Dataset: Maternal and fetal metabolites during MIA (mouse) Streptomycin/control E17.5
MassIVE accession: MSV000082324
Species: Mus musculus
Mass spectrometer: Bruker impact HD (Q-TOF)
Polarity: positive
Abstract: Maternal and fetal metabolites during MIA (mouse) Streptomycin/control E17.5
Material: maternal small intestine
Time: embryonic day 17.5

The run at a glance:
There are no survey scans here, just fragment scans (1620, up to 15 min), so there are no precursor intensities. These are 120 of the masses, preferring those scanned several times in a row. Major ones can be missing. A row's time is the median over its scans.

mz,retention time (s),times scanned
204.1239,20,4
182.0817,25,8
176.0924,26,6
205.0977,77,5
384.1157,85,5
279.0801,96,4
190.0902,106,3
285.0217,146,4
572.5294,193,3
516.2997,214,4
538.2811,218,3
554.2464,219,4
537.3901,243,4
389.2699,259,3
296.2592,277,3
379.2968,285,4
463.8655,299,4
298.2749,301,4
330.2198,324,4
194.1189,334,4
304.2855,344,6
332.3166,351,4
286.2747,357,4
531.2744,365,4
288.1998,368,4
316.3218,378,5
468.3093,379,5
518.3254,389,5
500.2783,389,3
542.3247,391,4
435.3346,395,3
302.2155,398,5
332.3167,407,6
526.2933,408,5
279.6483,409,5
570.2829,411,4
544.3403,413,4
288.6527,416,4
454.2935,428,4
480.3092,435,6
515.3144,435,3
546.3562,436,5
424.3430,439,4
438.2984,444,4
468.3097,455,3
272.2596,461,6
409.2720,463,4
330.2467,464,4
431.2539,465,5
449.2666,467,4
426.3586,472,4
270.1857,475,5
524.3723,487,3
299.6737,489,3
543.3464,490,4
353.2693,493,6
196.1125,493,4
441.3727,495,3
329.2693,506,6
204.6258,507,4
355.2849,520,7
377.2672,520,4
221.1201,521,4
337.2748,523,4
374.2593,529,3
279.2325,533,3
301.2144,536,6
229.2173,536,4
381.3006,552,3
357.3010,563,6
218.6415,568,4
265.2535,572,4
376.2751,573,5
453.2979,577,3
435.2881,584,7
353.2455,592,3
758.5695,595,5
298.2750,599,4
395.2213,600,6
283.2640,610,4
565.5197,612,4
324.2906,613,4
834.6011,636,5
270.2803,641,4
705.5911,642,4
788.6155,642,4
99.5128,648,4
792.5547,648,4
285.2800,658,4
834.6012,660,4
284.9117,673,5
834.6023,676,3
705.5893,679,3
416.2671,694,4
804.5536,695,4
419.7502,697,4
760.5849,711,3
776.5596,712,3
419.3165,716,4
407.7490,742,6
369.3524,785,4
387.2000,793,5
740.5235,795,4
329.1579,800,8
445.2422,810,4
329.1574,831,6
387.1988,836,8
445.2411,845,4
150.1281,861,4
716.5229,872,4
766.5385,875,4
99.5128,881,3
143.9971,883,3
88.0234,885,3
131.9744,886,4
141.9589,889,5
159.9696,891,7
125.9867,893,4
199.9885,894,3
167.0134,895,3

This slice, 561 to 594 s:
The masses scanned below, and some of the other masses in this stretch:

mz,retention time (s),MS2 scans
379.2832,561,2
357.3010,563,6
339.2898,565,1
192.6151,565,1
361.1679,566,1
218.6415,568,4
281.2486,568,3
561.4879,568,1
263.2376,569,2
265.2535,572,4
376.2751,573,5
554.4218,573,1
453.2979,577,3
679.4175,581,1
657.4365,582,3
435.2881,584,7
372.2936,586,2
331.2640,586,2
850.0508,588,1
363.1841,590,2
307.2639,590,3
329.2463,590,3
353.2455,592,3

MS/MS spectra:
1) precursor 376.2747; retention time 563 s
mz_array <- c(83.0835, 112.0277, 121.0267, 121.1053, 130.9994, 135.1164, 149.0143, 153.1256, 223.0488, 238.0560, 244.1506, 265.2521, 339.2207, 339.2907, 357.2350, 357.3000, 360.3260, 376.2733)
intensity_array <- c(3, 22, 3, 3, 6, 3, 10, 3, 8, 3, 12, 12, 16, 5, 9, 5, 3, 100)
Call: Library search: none. Formula: undetermined. Small ions: 135.1164 C10H15+.

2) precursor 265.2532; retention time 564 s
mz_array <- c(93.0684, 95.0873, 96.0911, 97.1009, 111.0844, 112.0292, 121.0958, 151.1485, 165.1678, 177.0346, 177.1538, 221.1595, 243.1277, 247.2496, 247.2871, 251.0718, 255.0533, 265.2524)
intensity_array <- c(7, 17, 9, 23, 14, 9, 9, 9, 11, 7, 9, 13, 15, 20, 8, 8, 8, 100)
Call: C18H33O+; most likely C18H32O as [M+H]+. No structure assigned.

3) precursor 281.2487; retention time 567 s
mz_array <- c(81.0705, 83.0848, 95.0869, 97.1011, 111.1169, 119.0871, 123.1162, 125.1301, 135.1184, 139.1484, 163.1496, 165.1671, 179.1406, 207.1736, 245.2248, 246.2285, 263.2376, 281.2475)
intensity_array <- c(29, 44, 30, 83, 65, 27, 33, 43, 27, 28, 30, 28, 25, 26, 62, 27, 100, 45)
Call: Ion formula C18H33O2+; adduct and structure open. This scan alone may not settle the call.

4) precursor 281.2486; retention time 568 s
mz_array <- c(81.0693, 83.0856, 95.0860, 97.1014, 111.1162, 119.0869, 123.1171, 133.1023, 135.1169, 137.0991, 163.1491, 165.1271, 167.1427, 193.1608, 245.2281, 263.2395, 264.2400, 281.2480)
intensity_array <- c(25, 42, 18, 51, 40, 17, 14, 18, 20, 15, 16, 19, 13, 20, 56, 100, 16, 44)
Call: C18H33O2+; most likely C18H32O2 as [M+H]+. No structure assigned.

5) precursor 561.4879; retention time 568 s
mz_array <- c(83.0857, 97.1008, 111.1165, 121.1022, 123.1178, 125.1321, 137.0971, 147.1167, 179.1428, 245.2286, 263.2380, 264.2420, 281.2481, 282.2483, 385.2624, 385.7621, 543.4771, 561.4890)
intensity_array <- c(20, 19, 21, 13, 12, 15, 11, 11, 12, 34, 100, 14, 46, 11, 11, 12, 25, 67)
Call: Elutes with scan 4, and together they fit one molecule, C18H32O2, as [M+H]+ there and [2M+H]+ here. So this ion is probably C36H65O4+.
Annotated peaks:
- m/z 561.4890 C36H65O4+ precursor
- m/z 543.4771 C36H63O3+ loss of H2O
- m/z 281.2481 C18H33O2+
- m/z 263.2380 C18H31O+
- m/z 179.1428 C12H19O+
- m/z 147.1167 C11H15+
- m/z 137.0971 C9H13O+
- m/z 125.1321 C9H17+
- m/z 123.1178 C9H15+
- m/z 121.1022 C9H13+
- m/z 111.1165 C8H15+
- m/z 97.1008 C7H13+
- m/z 83.0857 C6H11+

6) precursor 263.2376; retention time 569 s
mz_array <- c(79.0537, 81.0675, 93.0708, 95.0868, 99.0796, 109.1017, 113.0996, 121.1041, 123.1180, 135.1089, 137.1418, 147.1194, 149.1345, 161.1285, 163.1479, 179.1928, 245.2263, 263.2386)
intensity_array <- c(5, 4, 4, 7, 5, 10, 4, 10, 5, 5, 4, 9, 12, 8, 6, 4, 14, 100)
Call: Ion formula C18H31O+; adduct and structure open. May be an in-source fragment.

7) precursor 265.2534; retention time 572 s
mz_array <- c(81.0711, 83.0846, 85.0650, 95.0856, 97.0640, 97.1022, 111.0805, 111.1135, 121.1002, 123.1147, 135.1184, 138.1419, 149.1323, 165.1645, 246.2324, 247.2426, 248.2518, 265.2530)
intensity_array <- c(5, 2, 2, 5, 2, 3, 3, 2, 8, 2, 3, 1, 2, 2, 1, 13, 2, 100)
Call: C18H33O+; most likely C18H34O2 as [M+H-H2O]+. No structure assigned. (p = 0.88).
Annotated peaks:
- m/z 265.2530 C18H33O+ precursor
- m/z 247.2426 C18H31+ loss of H2O
- m/z 165.1645 C12H21+
- m/z 149.1323 C11H17+
- m/z 111.0805 C7H11O+
- m/z 97.1022 C7H13+
- m/z 97.0640 C6H9O+
- m/z 95.0856 C7H11+
- m/z 85.0650 C5H9O+

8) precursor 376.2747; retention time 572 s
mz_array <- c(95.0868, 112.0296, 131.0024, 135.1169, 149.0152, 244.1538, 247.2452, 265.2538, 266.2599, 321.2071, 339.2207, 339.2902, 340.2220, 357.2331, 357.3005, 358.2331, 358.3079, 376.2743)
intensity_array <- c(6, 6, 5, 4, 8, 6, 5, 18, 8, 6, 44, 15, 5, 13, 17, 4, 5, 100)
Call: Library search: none. Formula: undetermined. Small ions: 135.1169 C10H15+.

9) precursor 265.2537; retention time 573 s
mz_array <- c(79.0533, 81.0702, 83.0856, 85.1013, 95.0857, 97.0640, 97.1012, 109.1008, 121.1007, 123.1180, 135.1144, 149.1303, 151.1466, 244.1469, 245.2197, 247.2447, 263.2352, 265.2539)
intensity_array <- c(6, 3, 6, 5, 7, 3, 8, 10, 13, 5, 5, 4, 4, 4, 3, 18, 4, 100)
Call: Ion formula C18H33O+; adduct and structure open.

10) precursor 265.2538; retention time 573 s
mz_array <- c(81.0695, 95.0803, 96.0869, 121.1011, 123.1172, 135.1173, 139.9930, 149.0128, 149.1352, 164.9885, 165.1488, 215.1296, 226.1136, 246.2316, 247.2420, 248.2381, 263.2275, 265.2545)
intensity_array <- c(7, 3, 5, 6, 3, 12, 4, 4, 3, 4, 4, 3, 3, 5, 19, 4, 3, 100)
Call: Ion formula C18H33O+; adduct and structure open.

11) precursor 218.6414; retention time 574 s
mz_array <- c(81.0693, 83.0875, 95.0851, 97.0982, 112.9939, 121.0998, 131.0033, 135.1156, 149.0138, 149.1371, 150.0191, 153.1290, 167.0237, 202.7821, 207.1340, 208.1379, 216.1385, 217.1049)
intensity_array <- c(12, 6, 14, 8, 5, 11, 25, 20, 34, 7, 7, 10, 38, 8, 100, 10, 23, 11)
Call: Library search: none. Formula: undetermined.

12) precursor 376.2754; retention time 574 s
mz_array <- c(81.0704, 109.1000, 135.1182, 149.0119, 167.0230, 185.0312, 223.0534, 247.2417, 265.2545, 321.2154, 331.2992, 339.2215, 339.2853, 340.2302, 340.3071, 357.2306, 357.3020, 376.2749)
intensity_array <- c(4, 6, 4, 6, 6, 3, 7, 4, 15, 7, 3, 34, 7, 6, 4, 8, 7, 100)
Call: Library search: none. Formula: undetermined. Small ions: 81.0704 C6H9+.

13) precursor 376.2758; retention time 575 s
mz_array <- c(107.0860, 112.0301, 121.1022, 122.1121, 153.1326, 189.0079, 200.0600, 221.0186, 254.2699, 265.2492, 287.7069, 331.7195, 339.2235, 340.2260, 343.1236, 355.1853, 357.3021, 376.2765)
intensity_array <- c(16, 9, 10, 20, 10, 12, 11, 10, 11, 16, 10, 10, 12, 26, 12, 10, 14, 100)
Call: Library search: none. Formula: undetermined. Small ions: 107.0860 C8H11+.

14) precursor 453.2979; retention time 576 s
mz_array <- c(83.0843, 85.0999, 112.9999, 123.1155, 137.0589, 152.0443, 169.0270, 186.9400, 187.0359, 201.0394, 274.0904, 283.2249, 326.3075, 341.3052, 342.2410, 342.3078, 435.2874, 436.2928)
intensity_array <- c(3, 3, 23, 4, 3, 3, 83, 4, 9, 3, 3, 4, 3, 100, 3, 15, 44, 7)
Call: Tentatively CCCCCCCCCCCCCCCCCC(=O)OCC(O)COP(=O)(O)OC or a related isomer (C22H45O7P, [M+H]+). (p = 0.52). Likely class: Glycerophospholipids.
Annotated peaks:
- m/z 435.2874 C22H44O6P+ loss of H2O
- m/z 341.3052 C21H41O3+
- m/z 187.0359 C4H12O6P+
- m/z 169.0270 C4H10O5P+
- m/z 112.9999 CH6O4P+
Structure candidates for C22H45O7P [M+H]+, most likely first:
- CCCCCCCCCCCCCCCCCC(=O)OCC(O)COP(=O)(O)OC, p=37%
- CCCCCCCCCCCCCCCCCC(=O)OC(CO)COP(=O)(O)OC (in silico), p=3%
- something else, p=60%

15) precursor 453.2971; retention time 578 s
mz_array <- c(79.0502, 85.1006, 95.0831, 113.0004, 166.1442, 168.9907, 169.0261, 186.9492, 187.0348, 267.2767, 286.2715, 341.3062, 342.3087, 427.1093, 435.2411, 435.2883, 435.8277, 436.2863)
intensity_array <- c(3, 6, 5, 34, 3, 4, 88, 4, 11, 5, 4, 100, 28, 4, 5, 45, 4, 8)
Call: Tentatively CCCCCCCCCCCCCCCCCC(=O)OCC(O)COP(=O)(O)OC or a related isomer (C22H45O7P, [M+H]+). (p = 0.52). Likely class: Glycerophospholipids.
Annotated peaks:
- m/z 435.2883 C22H44O6P+ loss of H2O
- m/z 341.3062 C21H41O3+
- m/z 169.0261 C4H10O5P+
- m/z 113.0004 CH6O4P+
- m/z 85.1006 C6H13+
Structure candidates for C22H45O7P [M+H]+, most likely first:
- CCCCCCCCCCCCCCCCCC(=O)OCC(O)COP(=O)(O)OC, p=37%
- CCCCCCCCCCCCCCCCCC(=O)OC(CO)COP(=O)(O)OC (in silico), p=3%
- something else, p=60%

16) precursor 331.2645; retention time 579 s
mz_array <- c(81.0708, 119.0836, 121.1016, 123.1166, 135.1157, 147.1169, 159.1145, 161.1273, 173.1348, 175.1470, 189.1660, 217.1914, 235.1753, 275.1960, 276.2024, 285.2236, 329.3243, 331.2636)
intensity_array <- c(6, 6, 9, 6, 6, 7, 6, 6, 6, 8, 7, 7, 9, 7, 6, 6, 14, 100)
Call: Ion formula C22H35O2+; adduct and structure open.

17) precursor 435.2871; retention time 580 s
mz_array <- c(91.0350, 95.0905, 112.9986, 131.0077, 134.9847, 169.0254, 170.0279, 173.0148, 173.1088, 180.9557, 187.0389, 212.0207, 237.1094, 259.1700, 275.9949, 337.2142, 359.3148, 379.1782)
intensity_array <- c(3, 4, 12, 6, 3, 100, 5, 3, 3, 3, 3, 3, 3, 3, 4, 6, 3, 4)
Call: Ion formula C22H44O6P+; adduct and structure open. This ion alone may not settle the call. (p = 0.91).
Annotated peaks:
- m/z 337.2142 C16H34O5P+ loss of C6H10O
- m/z 169.0254 C4H10O5P+

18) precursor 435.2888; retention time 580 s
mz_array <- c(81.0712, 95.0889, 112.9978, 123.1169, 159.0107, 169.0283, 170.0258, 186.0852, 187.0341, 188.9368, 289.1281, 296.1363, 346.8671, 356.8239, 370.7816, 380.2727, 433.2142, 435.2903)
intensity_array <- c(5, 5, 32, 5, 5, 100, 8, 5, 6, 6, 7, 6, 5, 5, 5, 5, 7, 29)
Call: Ion formula probably C22H44O6P+. This ion alone may not settle the call.

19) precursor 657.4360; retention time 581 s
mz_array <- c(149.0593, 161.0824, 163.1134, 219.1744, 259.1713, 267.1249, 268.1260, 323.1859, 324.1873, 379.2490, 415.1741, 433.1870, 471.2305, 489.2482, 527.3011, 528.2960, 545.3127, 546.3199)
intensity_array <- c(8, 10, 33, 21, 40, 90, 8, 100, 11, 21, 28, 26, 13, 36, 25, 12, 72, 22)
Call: Tentatively CC(C)(C)c1cc(CCC(=O)OCC(CO)(CO)COC(=O)CCc2cc(C(C)(C)C)c(O)c(C(C)(C)C)c2)cc(C(C)(C)C)c1O or a related isomer (C39H60O8, [M+H]+). (p = 0.52). Likely class: Benzene and substituted derivatives.
Annotated peaks:
- m/z 546.3199 C31H46O8+•
- m/z 545.3127 C31H45O8+
- m/z 527.3011 C31H43O7+
- m/z 489.2482 C27H37O8+
- m/z 433.1870 C23H29O8+
- m/z 415.1741 C23H27O7+
- m/z 379.2490 C22H35O5+
- m/z 323.1859 C18H27O5+
- m/z 219.1744 C15H23O+
- m/z 149.0593 C9H9O2+
Structure candidates for C39H60O8 [M+H]+, most likely first:
- CC(C)(C)c1cc(CCC(=O)OCC(CO)(CO)COC(=O)CCc2cc(C(C)(C)C)c(O)c(C(C)(C)C)c2)cc(C(C)(C)C)c1O, p=35%
- CC(C)(C)c1cc(CCC(=O)OCC(C)(COC(=O)CCc2cc(C(C)(C)C)c(O)c(C(C)(C)C)c2)C(O)O)cc(C(C)(C)C)c1O, p=4%
- something else, p=61%

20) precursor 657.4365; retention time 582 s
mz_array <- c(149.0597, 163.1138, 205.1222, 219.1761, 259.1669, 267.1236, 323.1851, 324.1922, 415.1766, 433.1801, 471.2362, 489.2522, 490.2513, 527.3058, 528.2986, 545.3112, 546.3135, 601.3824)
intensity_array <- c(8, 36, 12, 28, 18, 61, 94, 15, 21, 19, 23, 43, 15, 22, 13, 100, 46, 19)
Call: [M+H]+ of C39H60O8; best candidate, uncertain: CC(C)(C)c1cc(CCC(=O)OCC(CO)(CO)COC(=O)CCc2cc(C(C)(C)C)c(O)c(C(C)(C)C)c2)cc(C(C)(C)C)c1O. (p = 0.58). Likely class: Benzene and substituted derivatives. This scan alone may not settle the call.
Annotated peaks:
- m/z 545.3112 C31H45O8+
- m/z 471.2362 C27H35O7+
- m/z 415.1766 C23H27O7+
- m/z 324.1922 C18H28O5+•
- m/z 323.1851 C18H27O5+
- m/z 267.1236 C14H19O5+
- m/z 205.1222 C13H17O2+
- m/z 149.0597 C9H9O2+
Structure candidates for C39H60O8 [M+H]+, most likely first:
- CC(C)(C)c1cc(CCC(=O)OCC(CO)(CO)COC(=O)CCc2cc(C(C)(C)C)c(O)c(C(C)(C)C)c2)cc(C(C)(C)C)c1O, p=58%
- CC(C)(C)c1cc(CCC(=O)OCC(C)(COC(=O)CCc2cc(C(C)(C)C)c(O)c(C(C)(C)C)c2)C(O)O)cc(C(C)(C)C)c1O, p=5%
- something else, p=37%

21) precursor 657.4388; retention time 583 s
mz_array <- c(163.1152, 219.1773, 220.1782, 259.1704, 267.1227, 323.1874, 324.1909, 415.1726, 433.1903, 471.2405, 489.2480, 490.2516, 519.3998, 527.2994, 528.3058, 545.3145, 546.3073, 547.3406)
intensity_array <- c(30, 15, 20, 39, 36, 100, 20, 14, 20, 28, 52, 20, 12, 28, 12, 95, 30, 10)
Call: Ion formula probably C39H61O8+. This scan alone may not settle the call.

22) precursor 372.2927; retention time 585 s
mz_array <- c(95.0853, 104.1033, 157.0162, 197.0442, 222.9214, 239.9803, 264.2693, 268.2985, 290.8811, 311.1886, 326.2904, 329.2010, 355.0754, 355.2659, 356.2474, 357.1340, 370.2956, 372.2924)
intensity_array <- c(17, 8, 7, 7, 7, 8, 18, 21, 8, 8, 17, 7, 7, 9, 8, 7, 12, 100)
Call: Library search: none. Formula: undetermined. Precursor loses NH3 to 355.2659. Small ions: 95.0853 C7H11+.

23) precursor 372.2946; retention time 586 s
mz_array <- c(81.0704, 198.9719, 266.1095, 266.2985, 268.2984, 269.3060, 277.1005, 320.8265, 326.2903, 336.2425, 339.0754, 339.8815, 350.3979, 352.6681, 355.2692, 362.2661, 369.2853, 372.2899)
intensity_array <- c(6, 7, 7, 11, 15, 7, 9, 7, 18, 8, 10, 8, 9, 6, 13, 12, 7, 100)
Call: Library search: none. Formula: undetermined. Precursor loses NH3 to 355.2692. Small ions: 81.0704 C6H9+.

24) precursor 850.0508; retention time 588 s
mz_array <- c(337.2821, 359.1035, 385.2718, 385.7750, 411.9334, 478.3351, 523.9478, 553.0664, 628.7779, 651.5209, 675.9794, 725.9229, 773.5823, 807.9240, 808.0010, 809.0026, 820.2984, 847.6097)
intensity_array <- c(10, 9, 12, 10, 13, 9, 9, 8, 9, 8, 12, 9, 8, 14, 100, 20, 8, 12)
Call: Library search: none. Formula: undetermined. Precursor loses C3H6 to 808.0010.

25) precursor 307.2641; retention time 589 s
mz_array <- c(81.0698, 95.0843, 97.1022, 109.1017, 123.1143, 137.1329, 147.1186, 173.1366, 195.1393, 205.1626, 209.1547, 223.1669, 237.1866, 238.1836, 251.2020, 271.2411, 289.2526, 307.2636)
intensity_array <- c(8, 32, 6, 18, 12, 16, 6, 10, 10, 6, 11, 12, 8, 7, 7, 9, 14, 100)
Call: Ion formula C20H35O2+; adduct and structure open.

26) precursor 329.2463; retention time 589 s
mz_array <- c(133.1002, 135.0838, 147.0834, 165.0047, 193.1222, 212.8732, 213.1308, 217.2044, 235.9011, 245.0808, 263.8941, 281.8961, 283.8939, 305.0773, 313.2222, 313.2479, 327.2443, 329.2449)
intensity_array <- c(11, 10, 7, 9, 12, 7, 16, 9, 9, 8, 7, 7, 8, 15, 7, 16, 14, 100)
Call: Ion formula C20H34NaO2+; adduct and structure open. This ion alone may not settle the call.

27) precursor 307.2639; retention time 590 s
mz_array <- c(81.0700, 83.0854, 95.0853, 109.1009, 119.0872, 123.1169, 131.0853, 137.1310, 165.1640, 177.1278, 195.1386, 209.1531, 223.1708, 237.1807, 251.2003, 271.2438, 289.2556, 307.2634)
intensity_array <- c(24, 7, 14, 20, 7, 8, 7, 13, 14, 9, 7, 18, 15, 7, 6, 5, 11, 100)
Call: Ion formula C20H35O2+; adduct and structure open. This scan alone may not settle the call. (p = 0.98).
Annotated peaks:
- m/z 307.2634 C20H35O2+ precursor
- m/z 251.2003 C16H27O2+ loss of C4H8
- m/z 209.1531 C13H21O2+ loss of C7H14
- m/z 195.1386 C12H19O2+
- m/z 177.1278 C12H17O+
- m/z 165.1640 C12H21+
- m/z 131.0853 C10H11+
- m/z 123.1169 C9H15+
- m/z 109.1009 C8H13+
- m/z 95.0853 C7H11+
- m/z 83.0854 C6H11+
- m/z 81.0700 C6H9+

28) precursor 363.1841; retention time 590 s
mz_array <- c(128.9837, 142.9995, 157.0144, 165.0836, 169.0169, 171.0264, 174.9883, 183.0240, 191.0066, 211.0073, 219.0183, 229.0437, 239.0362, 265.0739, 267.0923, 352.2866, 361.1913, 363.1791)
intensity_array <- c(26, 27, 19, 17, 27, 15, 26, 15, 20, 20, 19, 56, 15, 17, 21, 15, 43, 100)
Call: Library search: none. Formula: undetermined.

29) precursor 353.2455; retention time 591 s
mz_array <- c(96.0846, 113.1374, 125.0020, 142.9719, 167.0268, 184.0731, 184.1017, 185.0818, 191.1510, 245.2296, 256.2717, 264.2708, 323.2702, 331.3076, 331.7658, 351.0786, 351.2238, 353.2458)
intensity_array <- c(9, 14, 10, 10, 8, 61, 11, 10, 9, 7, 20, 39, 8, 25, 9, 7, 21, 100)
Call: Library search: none. Formula: undetermined.

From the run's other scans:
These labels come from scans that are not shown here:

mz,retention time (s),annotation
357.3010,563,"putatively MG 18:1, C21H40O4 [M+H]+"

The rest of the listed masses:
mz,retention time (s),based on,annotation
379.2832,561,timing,probably [M+Na]+ of the molecule that gives 357.3010 (putatively MG 18:1)
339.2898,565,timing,probably [M+H-H2O]+ of the molecule that gives 357.3010 (putatively MG 18:1)
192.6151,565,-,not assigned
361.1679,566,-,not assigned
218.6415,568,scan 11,not assigned
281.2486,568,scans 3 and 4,probably C18H32O2 [M+H]+
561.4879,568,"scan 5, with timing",probably [2M+H]+ of the molecule that gives 281.2486 (C18H32O2)
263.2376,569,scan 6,probably C18H31O+
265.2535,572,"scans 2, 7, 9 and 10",probably C18H32O [M+H]+
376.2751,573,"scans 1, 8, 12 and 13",not assigned
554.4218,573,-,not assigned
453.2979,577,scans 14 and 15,"tentatively CCCCCCCCCCCCCCCCCC(=O)OCC(O)COP(=O)(O)OC or an isomer, C22H45O7P [M+H]+"
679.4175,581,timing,"probably [M+Na]+ of the molecule that gives 657.4365 (C39H60O8), usually a lab contaminant"
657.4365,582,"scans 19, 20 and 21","tentatively CC(C)(C)c1cc(CCC(=O)OCC(CO)(CO)COC(=O)CCc2cc(C(C)(C)C)c(O)c(C(C)(C)C)c2)cc(C(C)(C)C)c1O or an isomer, C39H60O8 [M+H]+, usually a lab contaminant"
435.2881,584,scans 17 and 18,probably C22H44O6P+
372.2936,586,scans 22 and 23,not assigned
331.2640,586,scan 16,probably C22H35O2+
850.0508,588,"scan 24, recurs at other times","not assigned (perhaps background, or a peak's tail)"
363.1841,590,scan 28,not assigned
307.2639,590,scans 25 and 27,probably C20H35O2+
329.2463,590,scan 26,probably C20H34NaO2+
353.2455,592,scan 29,not assigned

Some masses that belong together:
- At 563 s, 3 masses probably come from one molecule, putatively MG 18:1 (C21H40O4): 357.3010 [M+H]+, 379.2832 [M+Na]+ and 339.2898 [M+H-H2O]+.
- At 568 s, 2 masses probably come from one molecule, C18H32O2: 281.2486 [M+H]+ and 561.4879 [2M+H]+.
- At 582 s, 2 masses probably come from one molecule, tentatively CC(C)(C)c1cc(CCC(=O)OCC(CO)(CO)COC(=O)CCc2cc(C(C)(C)C)c(O)c(C(C)(C)C)c2)cc(C(C)(C)C)c1O or an isomer (C39H60O8), usually a lab contaminant: 657.4365 [M+H]+ and 679.4175 [M+Na]+.